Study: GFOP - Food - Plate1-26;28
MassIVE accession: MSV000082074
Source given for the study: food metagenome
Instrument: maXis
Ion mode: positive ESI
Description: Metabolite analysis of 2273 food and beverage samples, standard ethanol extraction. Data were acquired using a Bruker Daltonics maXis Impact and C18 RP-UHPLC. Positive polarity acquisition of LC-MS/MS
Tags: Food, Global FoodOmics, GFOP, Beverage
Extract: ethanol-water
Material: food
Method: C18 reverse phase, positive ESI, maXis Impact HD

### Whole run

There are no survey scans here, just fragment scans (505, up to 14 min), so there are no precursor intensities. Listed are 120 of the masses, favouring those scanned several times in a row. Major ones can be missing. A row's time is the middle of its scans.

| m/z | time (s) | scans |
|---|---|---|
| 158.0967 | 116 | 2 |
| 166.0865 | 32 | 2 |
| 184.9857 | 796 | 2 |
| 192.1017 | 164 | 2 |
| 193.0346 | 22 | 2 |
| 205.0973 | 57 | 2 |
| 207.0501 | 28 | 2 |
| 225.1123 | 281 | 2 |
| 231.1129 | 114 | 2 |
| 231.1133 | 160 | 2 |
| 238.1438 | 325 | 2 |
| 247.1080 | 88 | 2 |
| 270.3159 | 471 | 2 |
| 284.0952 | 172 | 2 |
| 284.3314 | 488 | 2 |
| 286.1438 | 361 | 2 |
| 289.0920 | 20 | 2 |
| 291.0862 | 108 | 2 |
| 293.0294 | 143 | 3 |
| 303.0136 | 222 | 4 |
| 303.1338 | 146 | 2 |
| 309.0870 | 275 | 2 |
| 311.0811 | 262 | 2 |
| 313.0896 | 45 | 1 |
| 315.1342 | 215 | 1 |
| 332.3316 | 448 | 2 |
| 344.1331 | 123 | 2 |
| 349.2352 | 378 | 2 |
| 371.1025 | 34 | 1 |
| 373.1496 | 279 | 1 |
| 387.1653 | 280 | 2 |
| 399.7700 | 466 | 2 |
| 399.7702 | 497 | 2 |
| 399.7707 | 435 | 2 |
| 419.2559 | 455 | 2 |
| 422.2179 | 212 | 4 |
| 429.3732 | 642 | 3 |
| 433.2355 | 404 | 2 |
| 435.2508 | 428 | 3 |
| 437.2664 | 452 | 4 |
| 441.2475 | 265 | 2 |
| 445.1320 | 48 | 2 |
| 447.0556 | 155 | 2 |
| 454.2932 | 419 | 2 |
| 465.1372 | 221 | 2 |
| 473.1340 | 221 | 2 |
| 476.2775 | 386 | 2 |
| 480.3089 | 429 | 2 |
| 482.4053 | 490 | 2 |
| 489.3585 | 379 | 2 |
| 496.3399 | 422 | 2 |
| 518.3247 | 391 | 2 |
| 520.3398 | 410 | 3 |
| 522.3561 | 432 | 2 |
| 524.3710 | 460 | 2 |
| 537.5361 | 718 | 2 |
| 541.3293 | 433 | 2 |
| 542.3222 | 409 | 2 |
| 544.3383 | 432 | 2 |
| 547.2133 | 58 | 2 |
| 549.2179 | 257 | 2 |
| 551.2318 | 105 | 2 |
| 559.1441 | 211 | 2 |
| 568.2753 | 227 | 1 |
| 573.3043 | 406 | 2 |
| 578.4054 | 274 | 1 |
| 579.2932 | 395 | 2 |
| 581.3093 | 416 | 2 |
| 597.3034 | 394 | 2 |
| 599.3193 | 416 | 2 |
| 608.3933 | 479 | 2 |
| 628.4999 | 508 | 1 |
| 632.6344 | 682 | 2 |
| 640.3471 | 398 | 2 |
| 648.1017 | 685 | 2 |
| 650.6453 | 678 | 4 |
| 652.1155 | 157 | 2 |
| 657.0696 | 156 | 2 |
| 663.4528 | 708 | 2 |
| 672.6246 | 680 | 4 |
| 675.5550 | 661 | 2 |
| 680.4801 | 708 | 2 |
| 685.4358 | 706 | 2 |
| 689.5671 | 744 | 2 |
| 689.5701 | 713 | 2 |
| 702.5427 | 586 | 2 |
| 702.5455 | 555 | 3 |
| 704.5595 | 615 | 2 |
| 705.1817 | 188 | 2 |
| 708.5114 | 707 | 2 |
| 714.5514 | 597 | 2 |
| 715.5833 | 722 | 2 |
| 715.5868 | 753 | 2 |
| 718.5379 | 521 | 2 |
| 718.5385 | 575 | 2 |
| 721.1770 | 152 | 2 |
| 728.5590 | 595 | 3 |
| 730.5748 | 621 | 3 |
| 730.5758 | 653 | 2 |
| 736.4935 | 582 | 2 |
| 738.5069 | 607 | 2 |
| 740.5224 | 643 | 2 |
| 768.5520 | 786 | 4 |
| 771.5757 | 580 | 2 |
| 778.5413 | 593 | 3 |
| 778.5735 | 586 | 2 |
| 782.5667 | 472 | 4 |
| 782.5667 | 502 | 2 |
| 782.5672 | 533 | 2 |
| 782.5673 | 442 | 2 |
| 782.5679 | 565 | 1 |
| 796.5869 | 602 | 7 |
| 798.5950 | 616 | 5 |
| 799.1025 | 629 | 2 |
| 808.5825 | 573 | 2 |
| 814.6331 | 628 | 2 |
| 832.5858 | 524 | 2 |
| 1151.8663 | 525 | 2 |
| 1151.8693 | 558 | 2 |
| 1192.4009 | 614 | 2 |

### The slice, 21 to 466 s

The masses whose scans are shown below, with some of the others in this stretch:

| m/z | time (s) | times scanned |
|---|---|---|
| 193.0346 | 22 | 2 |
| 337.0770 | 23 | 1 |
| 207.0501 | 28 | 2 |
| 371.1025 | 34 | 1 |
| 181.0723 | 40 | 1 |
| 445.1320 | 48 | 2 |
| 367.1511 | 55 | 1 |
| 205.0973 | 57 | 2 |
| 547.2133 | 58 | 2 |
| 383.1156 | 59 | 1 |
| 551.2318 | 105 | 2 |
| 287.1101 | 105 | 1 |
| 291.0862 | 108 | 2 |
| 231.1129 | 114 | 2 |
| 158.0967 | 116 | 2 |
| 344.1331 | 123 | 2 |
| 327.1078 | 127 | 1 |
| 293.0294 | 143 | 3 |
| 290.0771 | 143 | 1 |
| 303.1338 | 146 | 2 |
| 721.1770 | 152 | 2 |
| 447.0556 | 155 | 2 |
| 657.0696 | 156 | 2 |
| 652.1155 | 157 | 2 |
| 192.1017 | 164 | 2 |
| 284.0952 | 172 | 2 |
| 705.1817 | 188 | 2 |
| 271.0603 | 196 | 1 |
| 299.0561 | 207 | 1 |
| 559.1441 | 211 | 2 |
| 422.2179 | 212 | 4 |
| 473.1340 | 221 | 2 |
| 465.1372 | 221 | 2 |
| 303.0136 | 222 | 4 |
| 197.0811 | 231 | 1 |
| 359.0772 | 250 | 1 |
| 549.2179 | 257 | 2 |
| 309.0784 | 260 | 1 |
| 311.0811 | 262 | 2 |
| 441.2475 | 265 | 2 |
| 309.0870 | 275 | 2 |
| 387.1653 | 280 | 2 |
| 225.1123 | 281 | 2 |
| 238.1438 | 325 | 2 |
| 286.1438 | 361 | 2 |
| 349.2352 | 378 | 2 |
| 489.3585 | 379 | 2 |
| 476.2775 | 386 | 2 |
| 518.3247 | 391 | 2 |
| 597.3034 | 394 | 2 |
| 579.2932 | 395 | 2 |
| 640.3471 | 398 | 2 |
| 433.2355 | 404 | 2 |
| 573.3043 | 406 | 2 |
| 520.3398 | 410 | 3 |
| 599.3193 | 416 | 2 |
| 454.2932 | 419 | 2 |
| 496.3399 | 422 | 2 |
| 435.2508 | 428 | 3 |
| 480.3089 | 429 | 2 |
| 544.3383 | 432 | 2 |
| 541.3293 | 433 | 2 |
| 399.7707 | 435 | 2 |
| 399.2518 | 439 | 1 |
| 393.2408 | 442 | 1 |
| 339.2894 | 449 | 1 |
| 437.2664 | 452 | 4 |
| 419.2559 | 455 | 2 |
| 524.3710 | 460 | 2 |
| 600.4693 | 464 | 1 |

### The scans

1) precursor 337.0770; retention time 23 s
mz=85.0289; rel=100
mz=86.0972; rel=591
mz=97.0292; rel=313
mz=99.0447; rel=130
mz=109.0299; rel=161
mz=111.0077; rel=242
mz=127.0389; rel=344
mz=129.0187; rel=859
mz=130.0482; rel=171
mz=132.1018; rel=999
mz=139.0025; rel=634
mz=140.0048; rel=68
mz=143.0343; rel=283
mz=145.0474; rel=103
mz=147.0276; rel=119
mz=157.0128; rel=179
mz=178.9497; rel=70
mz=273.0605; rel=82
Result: Losses from the precursor: C6H12O6 to 157.0128. Small ions: 132.1018 C6H14NO2+, 129.0187 C5H5O4+, 127.0389 C6H7O3+, 97.0292 C5H5O2+, 86.0972 C5H12N+. Formula: undetermined. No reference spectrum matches.

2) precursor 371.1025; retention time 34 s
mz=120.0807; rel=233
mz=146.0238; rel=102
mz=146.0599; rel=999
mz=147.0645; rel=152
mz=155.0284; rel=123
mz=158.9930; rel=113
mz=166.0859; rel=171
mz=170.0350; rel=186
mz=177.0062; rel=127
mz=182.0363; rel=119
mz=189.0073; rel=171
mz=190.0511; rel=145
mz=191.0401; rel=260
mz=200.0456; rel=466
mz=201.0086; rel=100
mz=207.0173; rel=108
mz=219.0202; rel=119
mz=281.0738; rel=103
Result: Losses from the precursor: C6H12O6 to 191.0401. Small ions: 120.0807 C8H10N+. Formula: undetermined. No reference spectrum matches.

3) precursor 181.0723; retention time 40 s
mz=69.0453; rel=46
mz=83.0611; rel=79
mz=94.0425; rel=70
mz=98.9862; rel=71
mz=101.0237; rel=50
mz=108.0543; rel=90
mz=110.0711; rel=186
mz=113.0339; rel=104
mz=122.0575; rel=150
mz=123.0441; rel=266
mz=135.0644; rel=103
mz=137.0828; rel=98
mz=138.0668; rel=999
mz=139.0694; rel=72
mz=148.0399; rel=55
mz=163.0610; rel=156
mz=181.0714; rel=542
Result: Losses from the precursor: H2O to 163.0610, HNCO to 138.0668. Tentative composition C7H9N4O2+. The call may need more than this one scan.
Structure candidates for C7H8N4O2 [M+H]+, most likely first:
  Theobromine, Cn1cnc2c1c(=O)[nH]c(=O)n2C: 0.48
  something else: 0.52

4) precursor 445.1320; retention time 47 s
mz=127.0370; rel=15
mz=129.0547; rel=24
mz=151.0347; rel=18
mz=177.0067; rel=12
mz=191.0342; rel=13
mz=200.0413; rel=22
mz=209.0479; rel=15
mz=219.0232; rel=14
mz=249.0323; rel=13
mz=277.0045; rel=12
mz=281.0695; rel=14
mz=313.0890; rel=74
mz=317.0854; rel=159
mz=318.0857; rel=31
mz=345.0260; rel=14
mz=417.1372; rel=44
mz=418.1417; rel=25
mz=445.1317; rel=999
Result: Losses from the precursor: CO to 417.1372, C5H8O4 to 313.0890. Small ions: 129.0547 C6H9O3+. Formula: undetermined. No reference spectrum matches.

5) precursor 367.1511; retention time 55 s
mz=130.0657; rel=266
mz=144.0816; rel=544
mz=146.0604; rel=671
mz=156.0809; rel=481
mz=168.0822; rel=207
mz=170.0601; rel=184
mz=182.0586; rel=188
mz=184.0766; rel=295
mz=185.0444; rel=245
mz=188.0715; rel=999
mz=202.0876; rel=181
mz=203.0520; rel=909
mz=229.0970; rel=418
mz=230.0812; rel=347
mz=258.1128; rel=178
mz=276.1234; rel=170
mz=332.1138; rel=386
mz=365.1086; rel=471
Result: Losses from the precursor: H2O + NH3 to 332.1138. Tentatively 1-beta-D-Glucopyranosyl-L-tryptophan, NC(Cc1cn(C2OC(CO)C(O)C(O)C2O)c2ccccc12)C(=O)O (C17H22N2O7, [M+H]+).
Structure candidates for C17H22N2O7 [M+H]+, most likely first:
  1-beta-D-Glucopyranosyl-L-tryptophan, NC(Cc1cn(C2OC(CO)C(O)C(O)C2O)c2ccccc12)C(=O)O: 0.68
  Tryptophan 2-C-mannoside, NC(Cc1c(C2OC(CO)C(O)C(O)C2O)[nH]c2ccccc12)C(=O)O: 0.09
  something else: 0.23

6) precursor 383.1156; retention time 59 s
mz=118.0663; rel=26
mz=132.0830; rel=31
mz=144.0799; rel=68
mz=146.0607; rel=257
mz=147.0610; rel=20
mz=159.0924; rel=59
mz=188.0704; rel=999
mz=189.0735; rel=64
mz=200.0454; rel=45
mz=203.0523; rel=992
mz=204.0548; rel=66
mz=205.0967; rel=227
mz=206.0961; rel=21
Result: Losses from the precursor: C6H12O6 to 203.0523. Small ions: 159.0924 C10H11N2+. Formula: undetermined. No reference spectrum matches.

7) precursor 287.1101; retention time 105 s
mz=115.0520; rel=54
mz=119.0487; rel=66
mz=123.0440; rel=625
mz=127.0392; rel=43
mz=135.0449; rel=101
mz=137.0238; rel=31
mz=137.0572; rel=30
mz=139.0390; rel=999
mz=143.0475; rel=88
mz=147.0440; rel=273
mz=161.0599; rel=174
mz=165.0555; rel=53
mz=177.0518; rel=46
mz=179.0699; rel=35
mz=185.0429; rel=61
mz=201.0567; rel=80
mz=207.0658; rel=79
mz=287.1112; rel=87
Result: Small ions: 123.0440 C7H7O2+. Tentative formulas, best first: C11H20NaO7+ 0.48. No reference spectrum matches.

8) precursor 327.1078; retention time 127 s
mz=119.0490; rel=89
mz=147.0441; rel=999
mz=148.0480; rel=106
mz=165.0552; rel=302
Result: Losses from the precursor: C6H10O5 to 165.0552, C6H12O6 to 147.0441. Fragments: 165.0552 C9H9O3+, 147.0441 C9H7O2+, 119.0490 C8H7O+. [M+H]+ of C15H18O8; probably Coumaroyl Hexoside, O=C(C=Cc1ccc(O)cc1)OC1OC(CO)C(O)C(O)C1O or a near isomer. Class: Cinnamic acids and derivatives.
Structure candidates for C15H18O8 [M+H]+, most likely first:
  Coumaroyl Hexoside, O=C(C=Cc1ccc(O)cc1)OC1OC(CO)C(O)C(O)C1O: 0.16
  O=C(O)C=Cc1ccc(OC2OC(CO)C(O)C(O)C2O)cc1: 0.07
  O=C(C=Cc1ccccc1O)OC1OC(CO)C(O)C(O)C1O: 0.04
  O=C(C=Cc1ccc(O)cc1)OCC1OC(O)C(O)C(O)C1O: 0.03
  O=c1ccc2c(o1)CC(OC1OC(CO)C(O)C(O)C1O)C=C2: 0.03
  something else: 0.67

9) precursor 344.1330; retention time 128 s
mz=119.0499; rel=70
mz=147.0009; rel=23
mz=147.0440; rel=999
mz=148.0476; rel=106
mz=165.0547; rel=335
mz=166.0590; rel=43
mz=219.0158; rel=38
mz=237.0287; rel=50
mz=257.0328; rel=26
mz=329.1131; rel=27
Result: Appears at about the same time as scan 8, and the two masses fit one molecule, C15H18O8, as [M+H]+ there and [M+NH4]+ here. Tentatively Coumaroyl Hexoside, O=C(C=Cc1ccc(O)cc1)OC1OC(CO)C(O)C(O)C1O or a related isomer (C15H18O8, [M+NH4]+). Class: Cinnamic acids and derivatives.

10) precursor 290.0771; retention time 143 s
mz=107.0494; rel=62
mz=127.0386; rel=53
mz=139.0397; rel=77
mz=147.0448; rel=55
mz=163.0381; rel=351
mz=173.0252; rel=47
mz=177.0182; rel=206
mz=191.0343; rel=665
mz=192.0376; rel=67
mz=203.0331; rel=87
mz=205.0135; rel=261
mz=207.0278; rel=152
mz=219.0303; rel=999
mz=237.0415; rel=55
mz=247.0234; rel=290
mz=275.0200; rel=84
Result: Small ions: 139.0397 C7H7O3+, 107.0494 C7H7O+. Formula: undetermined. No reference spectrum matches.

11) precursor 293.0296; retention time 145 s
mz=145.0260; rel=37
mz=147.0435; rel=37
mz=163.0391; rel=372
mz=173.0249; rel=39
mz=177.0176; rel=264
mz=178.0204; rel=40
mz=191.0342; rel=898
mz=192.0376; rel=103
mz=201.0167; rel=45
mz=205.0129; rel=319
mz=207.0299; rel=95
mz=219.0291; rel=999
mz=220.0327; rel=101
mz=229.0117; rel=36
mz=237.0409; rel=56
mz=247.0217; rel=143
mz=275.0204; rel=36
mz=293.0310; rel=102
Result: Losses from the precursor: C2H2O3 to 219.0291. Ion C13H9O8+, likely [M+H]+ of C13H8O8; structure open.
Structure candidates for C13H8O8 [M+H]+, most likely first:
  Brevifolincarboxylic acid, O=C1CC(C(=O)O)c2c1oc(=O)c1cc(O)c(O)c(O)c21: 0.15
  O=C(O)C1Cc2c(oc(=O)c3cc(O)c(O)c(O)c23)C1=O: 0.12
  O=C(O)Cc1c2c3c(cc(O)c(O)c3oc1=O)C(=O)OC2: 0.09
  something else: 0.64

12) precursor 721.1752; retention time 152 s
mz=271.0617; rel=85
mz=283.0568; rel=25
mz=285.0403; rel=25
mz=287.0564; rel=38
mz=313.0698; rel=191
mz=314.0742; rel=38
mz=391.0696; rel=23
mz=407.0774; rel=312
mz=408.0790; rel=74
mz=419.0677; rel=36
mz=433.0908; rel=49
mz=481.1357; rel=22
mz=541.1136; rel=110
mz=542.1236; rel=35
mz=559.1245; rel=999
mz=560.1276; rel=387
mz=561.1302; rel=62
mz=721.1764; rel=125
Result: Losses from the precursor: C6H10O5 to 559.1245, C6H12O6 to 541.1136. Peaks explained: 559.1245 C30H23O11+, 407.0774 C22H15O8+. Tentatively Catechin(4alpha->8)pelargonidin 3-O-beta-glucopyranoside, OCC1OC(Oc2cc3c(O)cc(O)c(C4c5c(O)cc(O)cc5OC(c5ccc(O)c(O)c5)C4O)c3[o+]c2-c2ccc(O)cc2)C(O)C(O)C1O or a related isomer (C36H33O16, [M]+).
Structure candidates for C36H33O16 [M]+, most likely first:
  Catechin(4alpha->8)pelargonidin 3-O-beta-glucopyranoside, OCC1OC(Oc2cc3c(O)cc(O)c(C4c5c(O)cc(O)cc5OC(c5ccc(O)c(O)c5)C4O)c3[o+]c2-c2ccc(O)cc2)C(O)C(O)C1O: 0.33
  OCC1OC(Oc2c(-c3ccc(O)cc3)[o+]c3cc(O)cc(O)c3c2-c2c(O)cc(O)c3c2OC(c2ccc(O)c(O)c2)C(O)C3)C(O)C(O)C1O: 0.09
  OCC1OC(Oc2cc3c(O)cc(O)c(C4c5c(O)cc(O)cc5OC(c5ccc(O)cc5)C4O)c3[o+]c2-c2ccc(O)c(O)c2)C(O)C(O)C1O: 0.09
  something else: 0.49

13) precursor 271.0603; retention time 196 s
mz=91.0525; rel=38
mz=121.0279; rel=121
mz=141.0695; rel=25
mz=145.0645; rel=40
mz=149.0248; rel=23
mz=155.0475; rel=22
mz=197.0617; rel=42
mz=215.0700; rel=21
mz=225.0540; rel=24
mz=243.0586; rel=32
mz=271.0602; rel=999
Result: Losses from the precursor: CH2O2 to 225.0540. Fragments: 215.0700 C13H11O3+, 141.0695 C11H9+, 121.0279 C7H5O2+. Composition C15H11O5+; not identified further.

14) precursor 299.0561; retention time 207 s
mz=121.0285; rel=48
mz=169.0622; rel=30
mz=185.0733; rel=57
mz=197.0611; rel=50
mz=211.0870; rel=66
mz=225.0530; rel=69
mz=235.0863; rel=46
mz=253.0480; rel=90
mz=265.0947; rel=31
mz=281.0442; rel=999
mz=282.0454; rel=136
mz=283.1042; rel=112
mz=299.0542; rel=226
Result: Tentative formulas, best first: C16H11O6+ 0.76. The first would be C16H10O6 as [M+H]+. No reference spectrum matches.

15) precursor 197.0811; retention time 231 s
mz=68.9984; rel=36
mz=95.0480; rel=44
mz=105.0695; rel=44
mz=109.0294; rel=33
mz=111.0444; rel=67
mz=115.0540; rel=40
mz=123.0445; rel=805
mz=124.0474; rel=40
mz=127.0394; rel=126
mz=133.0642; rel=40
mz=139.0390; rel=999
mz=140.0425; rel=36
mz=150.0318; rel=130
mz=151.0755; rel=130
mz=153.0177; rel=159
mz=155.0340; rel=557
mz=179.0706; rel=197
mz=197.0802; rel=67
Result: Losses from the precursor: H2O to 179.0706, C3H6 to 155.0340, CH2O2 to 151.0755. Tentatively 1-(2,4,6-trihydroxyphenyl)butan-1-one, CCCC(=O)c1c(O)cc(O)cc1O (C10H12O4, [M+H]+). Class: Organooxygen compounds.
Structure candidates for C10H12O4 [M+H]+, most likely first:
  1-(2,4,6-trihydroxyphenyl)butan-1-one, CCCC(=O)c1c(O)cc(O)cc1O: 0.53
  2',4',5'-Trihydroxybutyrophenone, CCCC(=O)c1cc(O)c(O)cc1O: 0.17
  1-(2,3,5-trihydroxyphenyl)butan-1-one, CCCC(=O)c1cc(O)cc(O)c1O: 0.03
  1-(2,3,4-trihydroxyphenyl)butan-1-one, CCCC(=O)c1ccc(O)c(O)c1O: 0.03
  something else: 0.24

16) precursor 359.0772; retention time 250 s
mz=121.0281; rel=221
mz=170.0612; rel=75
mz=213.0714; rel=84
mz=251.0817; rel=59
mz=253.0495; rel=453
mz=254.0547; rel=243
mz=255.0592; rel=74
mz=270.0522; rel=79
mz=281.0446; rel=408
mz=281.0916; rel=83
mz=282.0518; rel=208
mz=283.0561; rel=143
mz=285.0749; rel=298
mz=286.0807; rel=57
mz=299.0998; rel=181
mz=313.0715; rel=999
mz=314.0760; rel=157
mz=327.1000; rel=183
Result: Losses from the precursor: CH2O2 to 313.0715. Tentative composition C18H15O8+.

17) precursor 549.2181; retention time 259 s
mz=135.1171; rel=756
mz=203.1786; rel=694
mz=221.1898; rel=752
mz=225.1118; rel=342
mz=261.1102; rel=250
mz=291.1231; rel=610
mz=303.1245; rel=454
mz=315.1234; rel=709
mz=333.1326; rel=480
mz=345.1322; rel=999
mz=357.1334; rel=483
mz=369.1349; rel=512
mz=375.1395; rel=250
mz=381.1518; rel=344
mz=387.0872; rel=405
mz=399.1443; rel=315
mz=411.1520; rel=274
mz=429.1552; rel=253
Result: Losses from the precursor: C12H20O10 to 225.1118. Composition C24H37O14+; not identified further. A better scan would help confirm this.

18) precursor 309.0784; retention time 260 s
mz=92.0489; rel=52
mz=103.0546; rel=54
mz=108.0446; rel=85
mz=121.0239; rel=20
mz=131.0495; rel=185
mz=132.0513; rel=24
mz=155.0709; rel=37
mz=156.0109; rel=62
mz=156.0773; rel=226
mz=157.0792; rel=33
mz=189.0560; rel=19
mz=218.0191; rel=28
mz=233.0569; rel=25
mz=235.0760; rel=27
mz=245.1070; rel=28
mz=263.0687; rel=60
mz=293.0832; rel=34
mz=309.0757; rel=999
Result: Small ions: 156.0773 C6H10N3O2+, 155.0709 C8H11O3+, 108.0446 C6H6NO+, 103.0546 C8H7+. Formula: undetermined. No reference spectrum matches.

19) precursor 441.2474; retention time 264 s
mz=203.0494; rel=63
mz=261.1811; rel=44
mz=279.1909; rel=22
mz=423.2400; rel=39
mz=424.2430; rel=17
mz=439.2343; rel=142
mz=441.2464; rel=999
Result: Composition C21H38NaO8+; not identified further. A better scan would help confirm this.

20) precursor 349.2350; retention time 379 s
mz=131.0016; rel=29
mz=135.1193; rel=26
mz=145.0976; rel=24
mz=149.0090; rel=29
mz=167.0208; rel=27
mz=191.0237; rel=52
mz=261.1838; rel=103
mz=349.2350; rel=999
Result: Ion C19H34NaO4+, likely [M+Na]+ of C19H34O4; structure open.

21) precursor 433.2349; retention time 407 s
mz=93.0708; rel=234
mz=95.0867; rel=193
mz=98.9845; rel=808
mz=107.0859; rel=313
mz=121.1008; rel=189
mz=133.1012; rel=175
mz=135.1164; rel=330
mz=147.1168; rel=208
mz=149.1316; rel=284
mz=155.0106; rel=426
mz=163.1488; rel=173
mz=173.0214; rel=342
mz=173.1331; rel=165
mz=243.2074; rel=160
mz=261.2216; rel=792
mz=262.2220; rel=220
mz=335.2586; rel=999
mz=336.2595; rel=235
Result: Losses from the precursor: H3PO4 to 335.2586. Ion C21H38O7P+, likely [M+H]+ of C21H37O7P; structure open. Class: Glycerophospholipids.

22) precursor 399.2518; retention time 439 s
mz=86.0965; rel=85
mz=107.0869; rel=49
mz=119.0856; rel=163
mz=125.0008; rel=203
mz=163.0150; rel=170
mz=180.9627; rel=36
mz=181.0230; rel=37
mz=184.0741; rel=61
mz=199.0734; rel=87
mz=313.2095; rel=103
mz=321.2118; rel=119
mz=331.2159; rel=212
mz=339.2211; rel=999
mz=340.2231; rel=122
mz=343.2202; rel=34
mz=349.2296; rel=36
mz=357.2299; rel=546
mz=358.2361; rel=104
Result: Tentative composition C18H40O7P+. Another ion of the same compound would help confirm this. Some main peaks are unassigned, so the spectrum may be mixed.

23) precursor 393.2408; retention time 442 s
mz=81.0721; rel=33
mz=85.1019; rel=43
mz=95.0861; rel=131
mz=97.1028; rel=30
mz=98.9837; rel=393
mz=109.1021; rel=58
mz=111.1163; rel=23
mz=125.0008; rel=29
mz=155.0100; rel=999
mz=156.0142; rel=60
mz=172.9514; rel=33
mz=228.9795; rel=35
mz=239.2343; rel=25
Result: Assigned product ions: 155.0100 C3H8O5P+, 109.1021 C8H13+, 98.9837 H4O4P+, 95.0861 C7H11+. Composition C19H38O6P+; not identified further.

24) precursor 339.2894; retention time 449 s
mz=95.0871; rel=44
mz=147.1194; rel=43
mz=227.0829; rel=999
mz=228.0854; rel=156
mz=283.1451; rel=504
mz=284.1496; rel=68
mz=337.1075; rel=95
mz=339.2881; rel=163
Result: Tentative composition C21H39O3+. Another ion of the same compound would help confirm this. Some main peaks are unassigned, so the spectrum may be mixed.

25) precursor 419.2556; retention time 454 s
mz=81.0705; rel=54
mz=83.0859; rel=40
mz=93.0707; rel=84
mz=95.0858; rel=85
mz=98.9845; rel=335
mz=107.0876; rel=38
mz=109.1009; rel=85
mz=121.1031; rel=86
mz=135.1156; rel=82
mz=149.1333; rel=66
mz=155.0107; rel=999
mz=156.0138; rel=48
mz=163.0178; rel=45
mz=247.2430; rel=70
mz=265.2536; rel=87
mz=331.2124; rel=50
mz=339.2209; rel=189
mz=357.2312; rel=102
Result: Peaks explained: 155.0107 C3H8O5P+, 98.9845 H4O4P+. Tentative composition C21H40O6P+. Class: Glycerophospholipids.

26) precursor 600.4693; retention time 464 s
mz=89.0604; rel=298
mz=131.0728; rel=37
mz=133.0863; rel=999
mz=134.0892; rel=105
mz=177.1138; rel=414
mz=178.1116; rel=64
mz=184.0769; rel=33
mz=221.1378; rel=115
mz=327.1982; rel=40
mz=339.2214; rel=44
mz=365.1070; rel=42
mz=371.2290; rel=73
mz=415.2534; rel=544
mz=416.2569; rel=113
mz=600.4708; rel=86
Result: Fragment formulas: 415.2534 C18H39O10+, 371.2290 C16H35O9+, 133.0863 C6H13O3+, 89.0604 C4H9O2+. [M+NH4]+ of C30H62O10; probably Polidocanol, CCCCCCCCCCCCOCCOCCOCCOCCOCCOCCOCCOCCOCCO or a near isomer. Class: Organooxygen compounds.

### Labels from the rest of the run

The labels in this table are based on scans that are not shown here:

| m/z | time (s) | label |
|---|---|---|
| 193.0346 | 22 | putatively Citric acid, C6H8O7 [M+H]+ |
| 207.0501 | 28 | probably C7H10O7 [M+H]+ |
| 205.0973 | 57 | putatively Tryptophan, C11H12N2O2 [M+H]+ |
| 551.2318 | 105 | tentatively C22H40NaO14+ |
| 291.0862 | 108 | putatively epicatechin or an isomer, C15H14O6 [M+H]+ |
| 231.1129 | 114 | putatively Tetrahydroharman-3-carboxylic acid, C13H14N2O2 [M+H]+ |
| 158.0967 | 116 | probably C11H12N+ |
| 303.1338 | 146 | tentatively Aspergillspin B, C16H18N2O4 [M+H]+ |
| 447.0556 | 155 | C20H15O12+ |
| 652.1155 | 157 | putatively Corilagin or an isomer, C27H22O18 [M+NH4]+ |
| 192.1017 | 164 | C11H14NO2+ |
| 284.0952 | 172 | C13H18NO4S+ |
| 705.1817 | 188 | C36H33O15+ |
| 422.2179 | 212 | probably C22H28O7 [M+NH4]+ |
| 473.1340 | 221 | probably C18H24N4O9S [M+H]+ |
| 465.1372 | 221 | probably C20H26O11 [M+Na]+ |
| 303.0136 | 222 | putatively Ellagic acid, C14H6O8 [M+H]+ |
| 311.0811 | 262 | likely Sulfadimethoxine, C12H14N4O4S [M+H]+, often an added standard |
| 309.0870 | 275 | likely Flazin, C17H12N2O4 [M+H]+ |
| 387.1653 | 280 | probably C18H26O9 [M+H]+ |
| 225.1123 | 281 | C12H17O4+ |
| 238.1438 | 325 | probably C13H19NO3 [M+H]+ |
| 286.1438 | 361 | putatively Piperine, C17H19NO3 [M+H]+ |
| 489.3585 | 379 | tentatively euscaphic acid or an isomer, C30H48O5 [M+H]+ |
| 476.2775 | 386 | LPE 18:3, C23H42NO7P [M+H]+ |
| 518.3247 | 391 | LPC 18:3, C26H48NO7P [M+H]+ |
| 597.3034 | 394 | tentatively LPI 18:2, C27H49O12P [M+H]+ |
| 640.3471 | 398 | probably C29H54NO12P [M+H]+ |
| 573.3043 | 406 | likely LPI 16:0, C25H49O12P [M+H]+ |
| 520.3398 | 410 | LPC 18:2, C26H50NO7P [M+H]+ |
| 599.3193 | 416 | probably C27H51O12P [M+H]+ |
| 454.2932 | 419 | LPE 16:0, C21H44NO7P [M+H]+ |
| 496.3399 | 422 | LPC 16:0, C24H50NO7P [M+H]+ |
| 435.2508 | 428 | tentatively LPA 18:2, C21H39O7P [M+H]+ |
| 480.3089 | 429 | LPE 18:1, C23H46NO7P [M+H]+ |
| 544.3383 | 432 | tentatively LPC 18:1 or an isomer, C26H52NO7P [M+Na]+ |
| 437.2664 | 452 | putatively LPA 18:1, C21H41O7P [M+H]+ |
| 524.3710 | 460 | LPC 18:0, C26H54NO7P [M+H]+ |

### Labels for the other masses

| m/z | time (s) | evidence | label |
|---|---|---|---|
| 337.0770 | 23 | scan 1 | unknown |
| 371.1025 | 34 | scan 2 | unknown |
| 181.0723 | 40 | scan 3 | tentatively C7H9N4O2+ |
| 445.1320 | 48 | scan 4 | unknown |
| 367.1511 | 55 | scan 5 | tentatively 1-beta-D-Glucopyranosyl-L-tryptophan, C17H22N2O7 [M+H]+ |
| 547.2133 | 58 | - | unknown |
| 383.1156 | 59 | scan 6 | unknown |
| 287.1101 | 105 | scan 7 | unknown |
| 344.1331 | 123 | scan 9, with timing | probably [M+NH4]+ of the molecule that gives 327.1078 (likely Coumaroyl Hexoside or an isomer) |
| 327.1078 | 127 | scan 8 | likely Coumaroyl Hexoside or an isomer, C15H18O8 [M+H]+ |
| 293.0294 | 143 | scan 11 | probably C13H8O8 [M+H]+ |
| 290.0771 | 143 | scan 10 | unknown |
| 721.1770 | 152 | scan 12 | tentatively Catechin(4alpha->8)pelargonidin 3-O-beta-glucopyranoside or an isomer, C36H33O16 [M]+ |
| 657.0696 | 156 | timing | probably [M+Na]+ of the molecule that gives 652.1155 (putatively Corilagin or an isomer) |
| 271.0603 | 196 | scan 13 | probably C15H11O5+ |
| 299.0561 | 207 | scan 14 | unknown |
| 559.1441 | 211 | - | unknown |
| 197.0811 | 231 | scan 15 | tentatively 1-(2,4,6-trihydroxyphenyl)butan-1-one, C10H12O4 [M+H]+ |
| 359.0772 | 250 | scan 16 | tentatively C18H15O8+ |
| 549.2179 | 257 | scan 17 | probably C24H37O14+ |
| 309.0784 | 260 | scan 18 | unknown |
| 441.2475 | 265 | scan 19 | probably C21H38NaO8+ |
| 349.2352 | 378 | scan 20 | probably C19H34O4 [M+Na]+ |
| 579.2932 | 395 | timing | probably [M+H-H2O]+ of the molecule that gives 597.3034 (tentatively LPI 18:2) |
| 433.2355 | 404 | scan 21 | probably C21H37O7P [M+H]+ |
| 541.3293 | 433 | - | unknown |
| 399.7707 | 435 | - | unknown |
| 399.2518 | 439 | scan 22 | tentatively C18H40O7P+ (the spectrum may be mixed) |
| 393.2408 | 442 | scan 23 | C19H38O6P+ |
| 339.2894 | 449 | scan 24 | tentatively C21H39O3+ (the spectrum may be mixed) |
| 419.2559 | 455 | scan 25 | tentatively C21H40O6P+ |
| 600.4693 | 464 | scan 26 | likely Polidocanol or an isomer, C30H62O10 [M+NH4]+, usually a lab contaminant |

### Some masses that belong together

- At 127 s, 2 masses probably come from one molecule, likely Coumaroyl Hexoside or an isomer (C15H18O8): 327.1078 [M+H]+ and 344.1331 [M+NH4]+.
- At 157 s, 2 masses probably come from one molecule, putatively Corilagin or an isomer (C27H22O18): 652.1155 [M+NH4]+ and 657.0696 [M+Na]+.
- At 394 s, 2 masses probably come from one molecule, tentatively LPI 18:2 (C27H49O12P): 597.3034 [M+H]+ and 579.2932 [M+H-H2O]+.